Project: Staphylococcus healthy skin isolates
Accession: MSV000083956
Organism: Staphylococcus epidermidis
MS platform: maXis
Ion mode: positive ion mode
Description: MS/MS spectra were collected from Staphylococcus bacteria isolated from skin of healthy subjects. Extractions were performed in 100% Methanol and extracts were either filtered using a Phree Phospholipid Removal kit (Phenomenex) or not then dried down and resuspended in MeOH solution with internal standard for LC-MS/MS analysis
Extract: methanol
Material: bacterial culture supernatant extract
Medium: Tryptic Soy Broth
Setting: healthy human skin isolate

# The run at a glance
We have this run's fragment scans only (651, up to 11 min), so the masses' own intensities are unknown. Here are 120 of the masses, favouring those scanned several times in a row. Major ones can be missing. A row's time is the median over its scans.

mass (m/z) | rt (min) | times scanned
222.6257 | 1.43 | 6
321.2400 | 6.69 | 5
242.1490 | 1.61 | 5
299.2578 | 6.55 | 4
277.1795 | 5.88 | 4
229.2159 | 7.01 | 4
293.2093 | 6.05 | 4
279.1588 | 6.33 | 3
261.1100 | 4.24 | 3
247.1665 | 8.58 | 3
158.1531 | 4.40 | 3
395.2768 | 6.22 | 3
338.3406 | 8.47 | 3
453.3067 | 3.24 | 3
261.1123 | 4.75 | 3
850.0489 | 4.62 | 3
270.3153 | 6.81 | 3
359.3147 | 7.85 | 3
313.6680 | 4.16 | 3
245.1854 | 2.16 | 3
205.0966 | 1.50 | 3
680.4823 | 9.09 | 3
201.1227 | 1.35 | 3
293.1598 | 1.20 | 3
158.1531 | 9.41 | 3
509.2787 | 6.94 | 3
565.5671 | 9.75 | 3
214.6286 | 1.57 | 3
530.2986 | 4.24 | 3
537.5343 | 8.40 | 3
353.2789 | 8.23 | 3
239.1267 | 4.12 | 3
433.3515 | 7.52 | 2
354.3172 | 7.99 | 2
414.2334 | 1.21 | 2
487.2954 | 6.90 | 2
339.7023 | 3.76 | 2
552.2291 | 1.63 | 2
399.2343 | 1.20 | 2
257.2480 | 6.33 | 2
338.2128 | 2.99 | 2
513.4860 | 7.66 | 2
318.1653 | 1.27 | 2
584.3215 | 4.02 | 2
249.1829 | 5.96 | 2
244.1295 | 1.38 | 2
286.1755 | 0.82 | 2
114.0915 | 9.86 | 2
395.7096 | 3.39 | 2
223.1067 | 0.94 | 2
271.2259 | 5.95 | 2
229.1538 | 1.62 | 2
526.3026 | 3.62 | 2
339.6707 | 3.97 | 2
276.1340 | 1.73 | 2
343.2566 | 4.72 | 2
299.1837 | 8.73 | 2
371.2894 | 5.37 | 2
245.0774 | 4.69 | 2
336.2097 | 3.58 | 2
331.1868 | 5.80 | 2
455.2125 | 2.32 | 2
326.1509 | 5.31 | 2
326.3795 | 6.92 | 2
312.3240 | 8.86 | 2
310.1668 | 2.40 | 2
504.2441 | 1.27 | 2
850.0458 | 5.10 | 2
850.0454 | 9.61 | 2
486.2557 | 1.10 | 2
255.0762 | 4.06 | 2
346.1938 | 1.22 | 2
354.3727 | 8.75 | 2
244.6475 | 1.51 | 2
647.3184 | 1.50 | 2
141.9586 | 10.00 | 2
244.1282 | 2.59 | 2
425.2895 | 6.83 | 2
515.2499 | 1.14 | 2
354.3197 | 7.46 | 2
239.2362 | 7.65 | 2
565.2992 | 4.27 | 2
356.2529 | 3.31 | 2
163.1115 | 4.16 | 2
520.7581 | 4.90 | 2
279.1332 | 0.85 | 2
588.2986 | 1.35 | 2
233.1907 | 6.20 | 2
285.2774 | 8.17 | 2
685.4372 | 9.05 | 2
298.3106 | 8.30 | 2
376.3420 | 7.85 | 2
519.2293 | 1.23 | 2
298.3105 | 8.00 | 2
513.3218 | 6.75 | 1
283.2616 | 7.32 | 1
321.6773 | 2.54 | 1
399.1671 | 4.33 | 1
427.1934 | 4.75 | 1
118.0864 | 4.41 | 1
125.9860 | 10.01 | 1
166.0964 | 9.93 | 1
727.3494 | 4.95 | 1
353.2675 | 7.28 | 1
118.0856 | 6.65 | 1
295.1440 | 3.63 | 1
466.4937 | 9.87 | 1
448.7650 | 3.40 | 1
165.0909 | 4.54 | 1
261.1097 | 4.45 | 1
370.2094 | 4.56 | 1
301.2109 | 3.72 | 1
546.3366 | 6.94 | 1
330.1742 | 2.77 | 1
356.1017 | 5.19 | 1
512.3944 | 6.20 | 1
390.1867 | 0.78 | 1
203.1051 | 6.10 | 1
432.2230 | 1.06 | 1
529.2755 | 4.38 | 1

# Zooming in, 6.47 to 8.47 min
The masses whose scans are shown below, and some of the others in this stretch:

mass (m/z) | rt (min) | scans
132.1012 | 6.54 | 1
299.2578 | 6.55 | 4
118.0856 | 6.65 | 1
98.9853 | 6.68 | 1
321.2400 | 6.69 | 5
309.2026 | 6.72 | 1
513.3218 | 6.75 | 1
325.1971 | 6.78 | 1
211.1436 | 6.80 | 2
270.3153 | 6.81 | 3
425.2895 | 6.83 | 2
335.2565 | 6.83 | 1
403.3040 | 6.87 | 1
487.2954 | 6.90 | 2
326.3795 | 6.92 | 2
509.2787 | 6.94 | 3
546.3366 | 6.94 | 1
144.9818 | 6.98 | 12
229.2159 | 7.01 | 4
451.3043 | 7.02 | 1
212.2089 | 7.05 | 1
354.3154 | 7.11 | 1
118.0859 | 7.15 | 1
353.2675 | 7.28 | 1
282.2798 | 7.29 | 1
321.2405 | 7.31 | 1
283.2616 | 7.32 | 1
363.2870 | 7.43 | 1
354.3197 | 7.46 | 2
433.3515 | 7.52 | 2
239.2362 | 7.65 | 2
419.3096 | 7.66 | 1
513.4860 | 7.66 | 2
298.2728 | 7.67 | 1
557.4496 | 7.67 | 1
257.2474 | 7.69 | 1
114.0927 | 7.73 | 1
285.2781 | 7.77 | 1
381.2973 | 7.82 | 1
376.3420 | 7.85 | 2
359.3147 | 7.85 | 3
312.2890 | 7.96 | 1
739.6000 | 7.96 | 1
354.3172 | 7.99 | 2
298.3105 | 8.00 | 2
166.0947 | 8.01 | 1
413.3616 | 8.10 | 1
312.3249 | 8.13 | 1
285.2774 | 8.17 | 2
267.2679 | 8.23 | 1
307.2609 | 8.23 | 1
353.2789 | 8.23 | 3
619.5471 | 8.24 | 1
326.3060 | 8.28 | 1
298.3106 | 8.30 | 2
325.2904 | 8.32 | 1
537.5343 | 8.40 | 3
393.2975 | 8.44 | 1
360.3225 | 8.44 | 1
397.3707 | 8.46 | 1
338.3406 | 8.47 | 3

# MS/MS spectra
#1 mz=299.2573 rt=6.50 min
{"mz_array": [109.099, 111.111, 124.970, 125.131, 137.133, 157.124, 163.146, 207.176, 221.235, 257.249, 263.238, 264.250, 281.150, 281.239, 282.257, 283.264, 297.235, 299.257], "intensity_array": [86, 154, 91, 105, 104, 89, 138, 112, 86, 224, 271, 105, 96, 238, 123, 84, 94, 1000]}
Best ion formula, uncertain: C18H35O3+.

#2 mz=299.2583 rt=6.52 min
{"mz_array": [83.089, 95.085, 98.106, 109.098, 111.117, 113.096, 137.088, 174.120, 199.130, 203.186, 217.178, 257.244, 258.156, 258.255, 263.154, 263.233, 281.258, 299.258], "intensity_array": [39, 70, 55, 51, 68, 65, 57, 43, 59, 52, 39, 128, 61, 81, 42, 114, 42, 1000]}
Composition C18H35O3+; not identified further. This scan alone may not settle the call.

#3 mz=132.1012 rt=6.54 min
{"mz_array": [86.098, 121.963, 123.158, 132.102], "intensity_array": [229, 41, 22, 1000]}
Ion C6H14NO2+, likely [M+H]+ of C6H13NO2; structure open. Likely class: Carboxylic acids and derivatives.
Fragment ions:
- 86.098 = C5H12N+
- 132.102 = C6H14NO2+ (precursor)

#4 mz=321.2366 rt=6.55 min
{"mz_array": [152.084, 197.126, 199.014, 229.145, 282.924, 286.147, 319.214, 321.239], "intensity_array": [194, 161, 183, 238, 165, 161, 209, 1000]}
Best ion formula, uncertain: C18H34NaO3+. Another ion of the same compound would help confirm this.

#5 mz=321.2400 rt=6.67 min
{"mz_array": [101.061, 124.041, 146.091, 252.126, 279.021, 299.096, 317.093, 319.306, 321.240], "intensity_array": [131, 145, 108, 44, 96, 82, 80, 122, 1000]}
Best ion formula, uncertain: C18H34NaO3+. Another ion of the same compound would help confirm this.

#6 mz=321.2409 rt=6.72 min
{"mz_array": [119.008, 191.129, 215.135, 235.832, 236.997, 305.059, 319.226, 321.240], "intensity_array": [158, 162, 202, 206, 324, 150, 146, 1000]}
Composition C18H34NaO3+; not identified further. Another ion of the same compound would help confirm this.

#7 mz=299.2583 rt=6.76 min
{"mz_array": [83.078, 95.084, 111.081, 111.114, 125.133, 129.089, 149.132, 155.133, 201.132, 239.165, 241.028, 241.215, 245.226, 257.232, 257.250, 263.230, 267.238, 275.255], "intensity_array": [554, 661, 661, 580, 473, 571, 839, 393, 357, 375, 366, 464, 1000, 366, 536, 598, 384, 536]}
Losses from the precursor: C2H2O to 257.250, 3 H2O to 245.226. Formula candidates: C18H35O3+ 0.76. Assuming C18H35O3+: assigned product ions: 257.250 C16H33O2+, 245.226 C18H29+, 241.215 C15H29O2+, 149.132 C11H17+, 125.133 C9H17+, 111.081 C7H11O+, 95.084 C7H11+.

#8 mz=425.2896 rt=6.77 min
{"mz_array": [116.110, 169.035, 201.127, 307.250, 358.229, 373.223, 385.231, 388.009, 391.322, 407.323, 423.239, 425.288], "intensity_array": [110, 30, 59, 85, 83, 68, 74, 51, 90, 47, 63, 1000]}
Best ion formula, uncertain: C22H42NaO6+. Another ion of the same compound would help confirm this.

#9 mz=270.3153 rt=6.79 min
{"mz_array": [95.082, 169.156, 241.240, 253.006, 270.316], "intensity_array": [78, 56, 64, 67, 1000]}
Best ion formula, uncertain: C18H40N+.

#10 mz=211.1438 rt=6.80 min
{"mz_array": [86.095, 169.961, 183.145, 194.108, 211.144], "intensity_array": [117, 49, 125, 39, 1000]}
Best ion formula, uncertain: C11H19N2O2+.

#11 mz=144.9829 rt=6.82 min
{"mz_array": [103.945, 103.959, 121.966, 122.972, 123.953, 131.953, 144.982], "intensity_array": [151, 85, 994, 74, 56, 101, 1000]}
Best ion formula, uncertain: C5H2N2NaS+. Some main peaks are unassigned, so the spectrum may be mixed.

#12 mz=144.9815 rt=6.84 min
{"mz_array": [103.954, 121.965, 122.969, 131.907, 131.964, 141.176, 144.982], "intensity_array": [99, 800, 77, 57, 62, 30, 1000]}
Reads as inorganic or metal-containing ion.

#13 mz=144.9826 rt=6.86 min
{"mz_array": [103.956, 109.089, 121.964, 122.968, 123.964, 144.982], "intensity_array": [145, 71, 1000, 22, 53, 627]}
Best ion formula, uncertain: C5H2N2NaS+. This scan alone may not settle the call. Some main peaks are unassigned, so the spectrum may be mixed.

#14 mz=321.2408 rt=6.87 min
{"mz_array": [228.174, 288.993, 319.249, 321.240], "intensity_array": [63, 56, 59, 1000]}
Best ion formula, uncertain: C20H33O3+. This scan alone may not settle the call.

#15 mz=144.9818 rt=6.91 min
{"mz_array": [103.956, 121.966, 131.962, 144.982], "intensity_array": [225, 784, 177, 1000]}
Reads as inorganic or metal-containing ion.

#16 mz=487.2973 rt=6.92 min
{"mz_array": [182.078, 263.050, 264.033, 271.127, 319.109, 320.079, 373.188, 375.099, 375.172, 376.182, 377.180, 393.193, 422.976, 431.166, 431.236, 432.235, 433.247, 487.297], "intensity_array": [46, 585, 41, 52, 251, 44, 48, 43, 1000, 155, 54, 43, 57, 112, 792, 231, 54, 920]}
[M+H]+ of C29H43O4P; best candidate, uncertain: CC(C)(C)c1cc2c(c(C(C)(C)C)c1)OP(=O)(O)Oc1c(cc(C(C)(C)C)cc1C(C)(C)C)C2. Likely class: Organic phosphoric acids and derivatives.
Fragment ions:
- 319.109 = C17H20O4P+
- 373.188 = C22H30O3P+
- 375.172 = C21H28O4P+
- 431.236 = C25H36O4P+
- 433.247 = C25H38O4P+
- 487.297 = C29H44O4P+ (precursor)
Possible structures for C29H43O4P [M+H]+ (probability):
- CC(C)(C)c1cc2c(c(C(C)(C)C)c1)OP(=O)(O)Oc1c(cc(C(C)(C)C)cc1C(C)(C)C)C2, p=0.54
- COP1(=O)Oc2c(cc(C(C)(C)C)cc2C(C)(C)C)-c2cc(C(C)(C)C)cc(C(C)(C)C)c2O1, p=0.03
- CC(C)(C)c1cc(C(C)(C)C)c2cc1Cc1cc(c(C(C)(C)C)cc1C(C)(C)C)OP(=O)(O)O2, p=0.03
- something else, p=0.40

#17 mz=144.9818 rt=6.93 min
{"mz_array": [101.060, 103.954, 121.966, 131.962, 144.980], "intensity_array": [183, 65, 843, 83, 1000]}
Probably not a sample metabolite as such: iron adduct ion, FeC3H7NO2+.

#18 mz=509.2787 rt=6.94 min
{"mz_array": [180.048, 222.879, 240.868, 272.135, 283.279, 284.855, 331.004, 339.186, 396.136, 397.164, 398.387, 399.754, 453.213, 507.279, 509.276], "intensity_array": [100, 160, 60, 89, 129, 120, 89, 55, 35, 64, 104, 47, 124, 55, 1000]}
Elutes with scan 16, and together they fit one molecule, C29H43O4P, as [M+H]+ there and [M+Na]+ here. That would make the ion C29H43NaO4P+.

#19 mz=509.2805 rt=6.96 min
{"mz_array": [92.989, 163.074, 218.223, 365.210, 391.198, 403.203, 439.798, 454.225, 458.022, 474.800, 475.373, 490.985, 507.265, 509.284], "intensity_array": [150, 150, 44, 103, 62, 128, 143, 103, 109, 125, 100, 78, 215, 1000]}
Comes out with scan 16, and together they fit one molecule, C29H43O4P, as [M+H]+ there and [M+Na]+ here. The ion is then C29H43NaO4P+.

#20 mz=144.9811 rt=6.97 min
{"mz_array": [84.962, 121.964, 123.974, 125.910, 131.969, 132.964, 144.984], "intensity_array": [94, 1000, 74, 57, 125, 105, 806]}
Reads as inorganic or metal-containing ion.

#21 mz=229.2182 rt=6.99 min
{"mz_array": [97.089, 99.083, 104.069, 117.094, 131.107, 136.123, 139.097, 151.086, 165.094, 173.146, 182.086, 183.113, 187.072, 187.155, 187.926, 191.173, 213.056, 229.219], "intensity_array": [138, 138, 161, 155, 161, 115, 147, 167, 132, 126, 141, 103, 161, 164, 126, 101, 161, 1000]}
Best ion formula, uncertain: C14H29O2+. This scan alone may not settle the call. Some main peaks are unassigned, so the spectrum may be mixed.

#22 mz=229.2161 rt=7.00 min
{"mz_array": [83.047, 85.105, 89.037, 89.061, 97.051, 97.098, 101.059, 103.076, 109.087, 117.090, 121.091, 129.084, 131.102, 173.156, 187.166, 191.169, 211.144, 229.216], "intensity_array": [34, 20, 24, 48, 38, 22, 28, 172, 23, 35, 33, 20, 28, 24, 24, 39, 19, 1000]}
Ion C14H29O2+, likely [M+H]+ of C14H28O2; structure open.

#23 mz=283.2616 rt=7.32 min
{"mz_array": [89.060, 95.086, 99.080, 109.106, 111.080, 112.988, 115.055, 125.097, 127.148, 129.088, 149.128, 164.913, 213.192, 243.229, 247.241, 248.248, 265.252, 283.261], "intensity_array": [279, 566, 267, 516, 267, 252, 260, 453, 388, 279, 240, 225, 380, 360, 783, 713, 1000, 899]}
Composition C18H35O2+; not identified further.
Fragment ions:
- 95.086 = C7H11+
- 99.080 = C6H11O+
- 111.080 = C7H11O+
- 125.097 = C8H13O+
- 127.148 = C9H19+
- 243.229 = C15H31O2+
- 247.241 = C18H31+
- 265.252 = C18H33O+
- 283.261 = C18H35O2+ (precursor)
Possible structures for C18H34O2 [M+H]+ (probability):
- 5-tetradecyloxolan-2-one, CCCCCCCCCCCCCCC1CCC(=O)O1, p=0.33
- something else, p=0.67

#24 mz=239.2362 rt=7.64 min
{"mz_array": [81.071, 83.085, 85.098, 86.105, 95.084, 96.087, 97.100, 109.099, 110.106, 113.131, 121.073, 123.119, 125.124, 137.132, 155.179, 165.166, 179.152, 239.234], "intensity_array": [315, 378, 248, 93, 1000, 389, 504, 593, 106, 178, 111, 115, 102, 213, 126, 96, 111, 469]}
Composition C16H31O+; not identified further. Likely class: Fatty Acyls.
Fragment ions:
- 81.071 = C6H9+
- 83.085 = C6H11+
- 95.084 = C7H11+
- 97.100 = C7H13+
- 109.099 = C8H13+
- 113.131 = C8H17+
- 137.132 = C10H17+
- 155.179 = C11H23+
- 239.234 = C16H31O+ (precursor)

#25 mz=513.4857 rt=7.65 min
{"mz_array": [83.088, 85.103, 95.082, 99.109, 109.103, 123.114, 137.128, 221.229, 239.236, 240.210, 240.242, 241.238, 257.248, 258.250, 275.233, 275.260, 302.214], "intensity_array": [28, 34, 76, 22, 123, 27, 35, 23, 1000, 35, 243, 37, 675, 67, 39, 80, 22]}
Composition C32H65O4+; not identified further.
Fragment ions:
- 109.103 = C8H13+
- 239.236 = C16H31O+
- 257.248 = C16H33O2+
- 275.260 = C16H35O3+

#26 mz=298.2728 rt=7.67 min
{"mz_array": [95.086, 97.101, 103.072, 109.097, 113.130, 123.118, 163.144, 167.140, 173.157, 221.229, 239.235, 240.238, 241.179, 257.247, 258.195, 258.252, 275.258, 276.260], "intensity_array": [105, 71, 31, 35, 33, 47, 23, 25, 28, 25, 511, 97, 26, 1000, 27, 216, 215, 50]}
Composition C18H36NO2+; not identified further.
Fragment ions:
- 95.086 = C7H11+
- 97.101 = C7H13+
- 123.118 = C9H15+
- 239.235 = C16H31O+
- 257.247 = C16H33O2+

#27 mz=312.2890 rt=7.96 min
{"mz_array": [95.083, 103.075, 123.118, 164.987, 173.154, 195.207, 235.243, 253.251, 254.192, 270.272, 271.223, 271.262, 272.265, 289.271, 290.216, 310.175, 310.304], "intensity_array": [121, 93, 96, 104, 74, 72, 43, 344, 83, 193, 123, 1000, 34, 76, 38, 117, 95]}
Composition C19H38NO2+; not identified further.
Fragment ions:
- 103.075 = C5H11O2+
- 123.118 = C9H15+
- 173.154 = C10H21O2+
- 235.243 = C17H31+
- 253.251 = C17H33O+
- 271.262 = C17H35O2+

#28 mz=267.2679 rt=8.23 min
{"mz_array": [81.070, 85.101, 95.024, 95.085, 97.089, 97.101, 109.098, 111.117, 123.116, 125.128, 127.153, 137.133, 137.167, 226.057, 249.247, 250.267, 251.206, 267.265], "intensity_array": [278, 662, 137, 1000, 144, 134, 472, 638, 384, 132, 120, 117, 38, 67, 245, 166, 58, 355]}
Composition C18H35O+; not identified further.
Fragment ions:
- 81.070 = C6H9+
- 85.101 = C6H13+
- 95.085 = C7H11+
- 97.101 = C7H13+
- 111.117 = C8H15+
- 123.116 = C9H15+
- 137.133 = C10H17+
- 267.265 = C18H35O+ (precursor)
Possible structures for C18H36O2 [M+H-H2O]+ (probability):
- stearic acid, CCCCCCCCCCCCCCCCCC(=O)O, p=0.10
- something else, p=0.90

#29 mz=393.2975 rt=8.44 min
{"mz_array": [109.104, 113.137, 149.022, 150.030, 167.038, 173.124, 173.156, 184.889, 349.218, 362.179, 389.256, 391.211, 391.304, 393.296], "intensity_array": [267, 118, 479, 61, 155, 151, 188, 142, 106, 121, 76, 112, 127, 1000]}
Best ion formula, uncertain: C24H41O4+. This scan alone may not settle the call.

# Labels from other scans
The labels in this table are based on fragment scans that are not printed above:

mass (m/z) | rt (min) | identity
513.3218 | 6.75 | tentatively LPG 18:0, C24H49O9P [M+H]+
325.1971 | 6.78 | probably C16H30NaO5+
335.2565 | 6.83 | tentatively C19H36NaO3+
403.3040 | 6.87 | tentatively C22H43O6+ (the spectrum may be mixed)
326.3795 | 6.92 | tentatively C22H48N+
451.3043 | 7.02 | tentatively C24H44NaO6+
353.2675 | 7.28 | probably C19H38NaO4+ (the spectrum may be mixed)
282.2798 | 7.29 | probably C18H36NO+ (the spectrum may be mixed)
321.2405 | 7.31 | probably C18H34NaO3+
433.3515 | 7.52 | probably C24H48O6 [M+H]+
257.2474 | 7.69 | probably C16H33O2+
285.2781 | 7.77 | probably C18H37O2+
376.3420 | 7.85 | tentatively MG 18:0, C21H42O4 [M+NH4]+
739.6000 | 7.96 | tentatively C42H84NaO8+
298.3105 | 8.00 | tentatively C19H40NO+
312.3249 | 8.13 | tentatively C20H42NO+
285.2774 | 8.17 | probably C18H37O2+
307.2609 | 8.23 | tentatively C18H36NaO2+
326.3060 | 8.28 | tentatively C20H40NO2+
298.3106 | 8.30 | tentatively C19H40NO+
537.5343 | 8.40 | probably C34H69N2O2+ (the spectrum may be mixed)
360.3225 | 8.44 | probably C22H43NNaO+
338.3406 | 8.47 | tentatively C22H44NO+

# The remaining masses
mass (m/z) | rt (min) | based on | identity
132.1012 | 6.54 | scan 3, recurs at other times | probably C6H13NO2 [M+H]+ (perhaps background, or a peak's tail)
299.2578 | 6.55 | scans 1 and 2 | tentatively C18H35O3+
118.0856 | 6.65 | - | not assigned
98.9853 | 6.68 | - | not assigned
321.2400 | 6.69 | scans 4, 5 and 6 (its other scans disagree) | tentatively C18H34NaO3+
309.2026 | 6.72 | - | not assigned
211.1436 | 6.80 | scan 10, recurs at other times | tentatively C11H19N2O2+ (perhaps background, or a peak's tail)
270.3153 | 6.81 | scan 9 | tentatively C18H40N+
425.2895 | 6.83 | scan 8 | tentatively C22H42NaO6+
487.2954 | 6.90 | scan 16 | tentatively CC(C)(C)c1cc2c(c(C(C)(C)C)c1)OP(=O)(O)Oc1c(cc(C(C)(C)C)cc1C(C)(C)C)C2, C29H43O4P [M+H]+, usually a lab contaminant
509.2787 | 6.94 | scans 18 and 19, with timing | probably [M+Na]+ of the molecule that gives 487.2954 (C29H43O4P), usually a lab contaminant
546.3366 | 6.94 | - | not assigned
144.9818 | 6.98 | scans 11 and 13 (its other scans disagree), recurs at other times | tentatively C5H2N2NaS+ (the spectrum may be mixed) (perhaps background, or a peak's tail)
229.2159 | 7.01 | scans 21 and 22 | probably C14H28O2 [M+H]+
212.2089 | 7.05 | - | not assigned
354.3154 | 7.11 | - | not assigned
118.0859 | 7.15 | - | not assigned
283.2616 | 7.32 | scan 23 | C18H35O2+
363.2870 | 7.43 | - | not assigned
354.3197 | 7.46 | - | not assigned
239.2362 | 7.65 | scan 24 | C16H31O+
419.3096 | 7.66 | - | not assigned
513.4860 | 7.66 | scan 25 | C32H65O4+
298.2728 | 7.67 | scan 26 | C18H36NO2+
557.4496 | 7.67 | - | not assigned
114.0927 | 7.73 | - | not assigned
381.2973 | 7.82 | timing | probably [M+Na]+ of the molecule that gives 376.3420 (tentatively MG 18:0)
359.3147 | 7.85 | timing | probably [M+H]+ of the molecule that gives 376.3420 (tentatively MG 18:0)
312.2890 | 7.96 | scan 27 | C19H38NO2+
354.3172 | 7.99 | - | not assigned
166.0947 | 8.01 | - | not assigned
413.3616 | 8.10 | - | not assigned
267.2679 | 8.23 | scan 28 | C18H35O+
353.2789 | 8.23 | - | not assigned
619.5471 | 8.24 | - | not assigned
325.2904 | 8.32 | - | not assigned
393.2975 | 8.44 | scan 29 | tentatively C24H41O4+
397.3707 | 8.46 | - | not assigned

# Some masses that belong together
- At 6.90 min, 2 masses probably come from one molecule, tentatively CC(C)(C)c1cc2c(c(C(C)(C)C)c1)OP(=O)(O)Oc1c(cc(C(C)(C)C)cc1C(C)(C)C)C2 (C29H43O4P), usually a lab contaminant: 487.2954 [M+H]+ and 509.2787 [M+Na]+.
- At 7.85 min, 3 masses probably come from one molecule, tentatively MG 18:0 (C21H42O4): 376.3420 [M+NH4]+, 359.3147 [M+H]+ and 381.2973 [M+Na]+.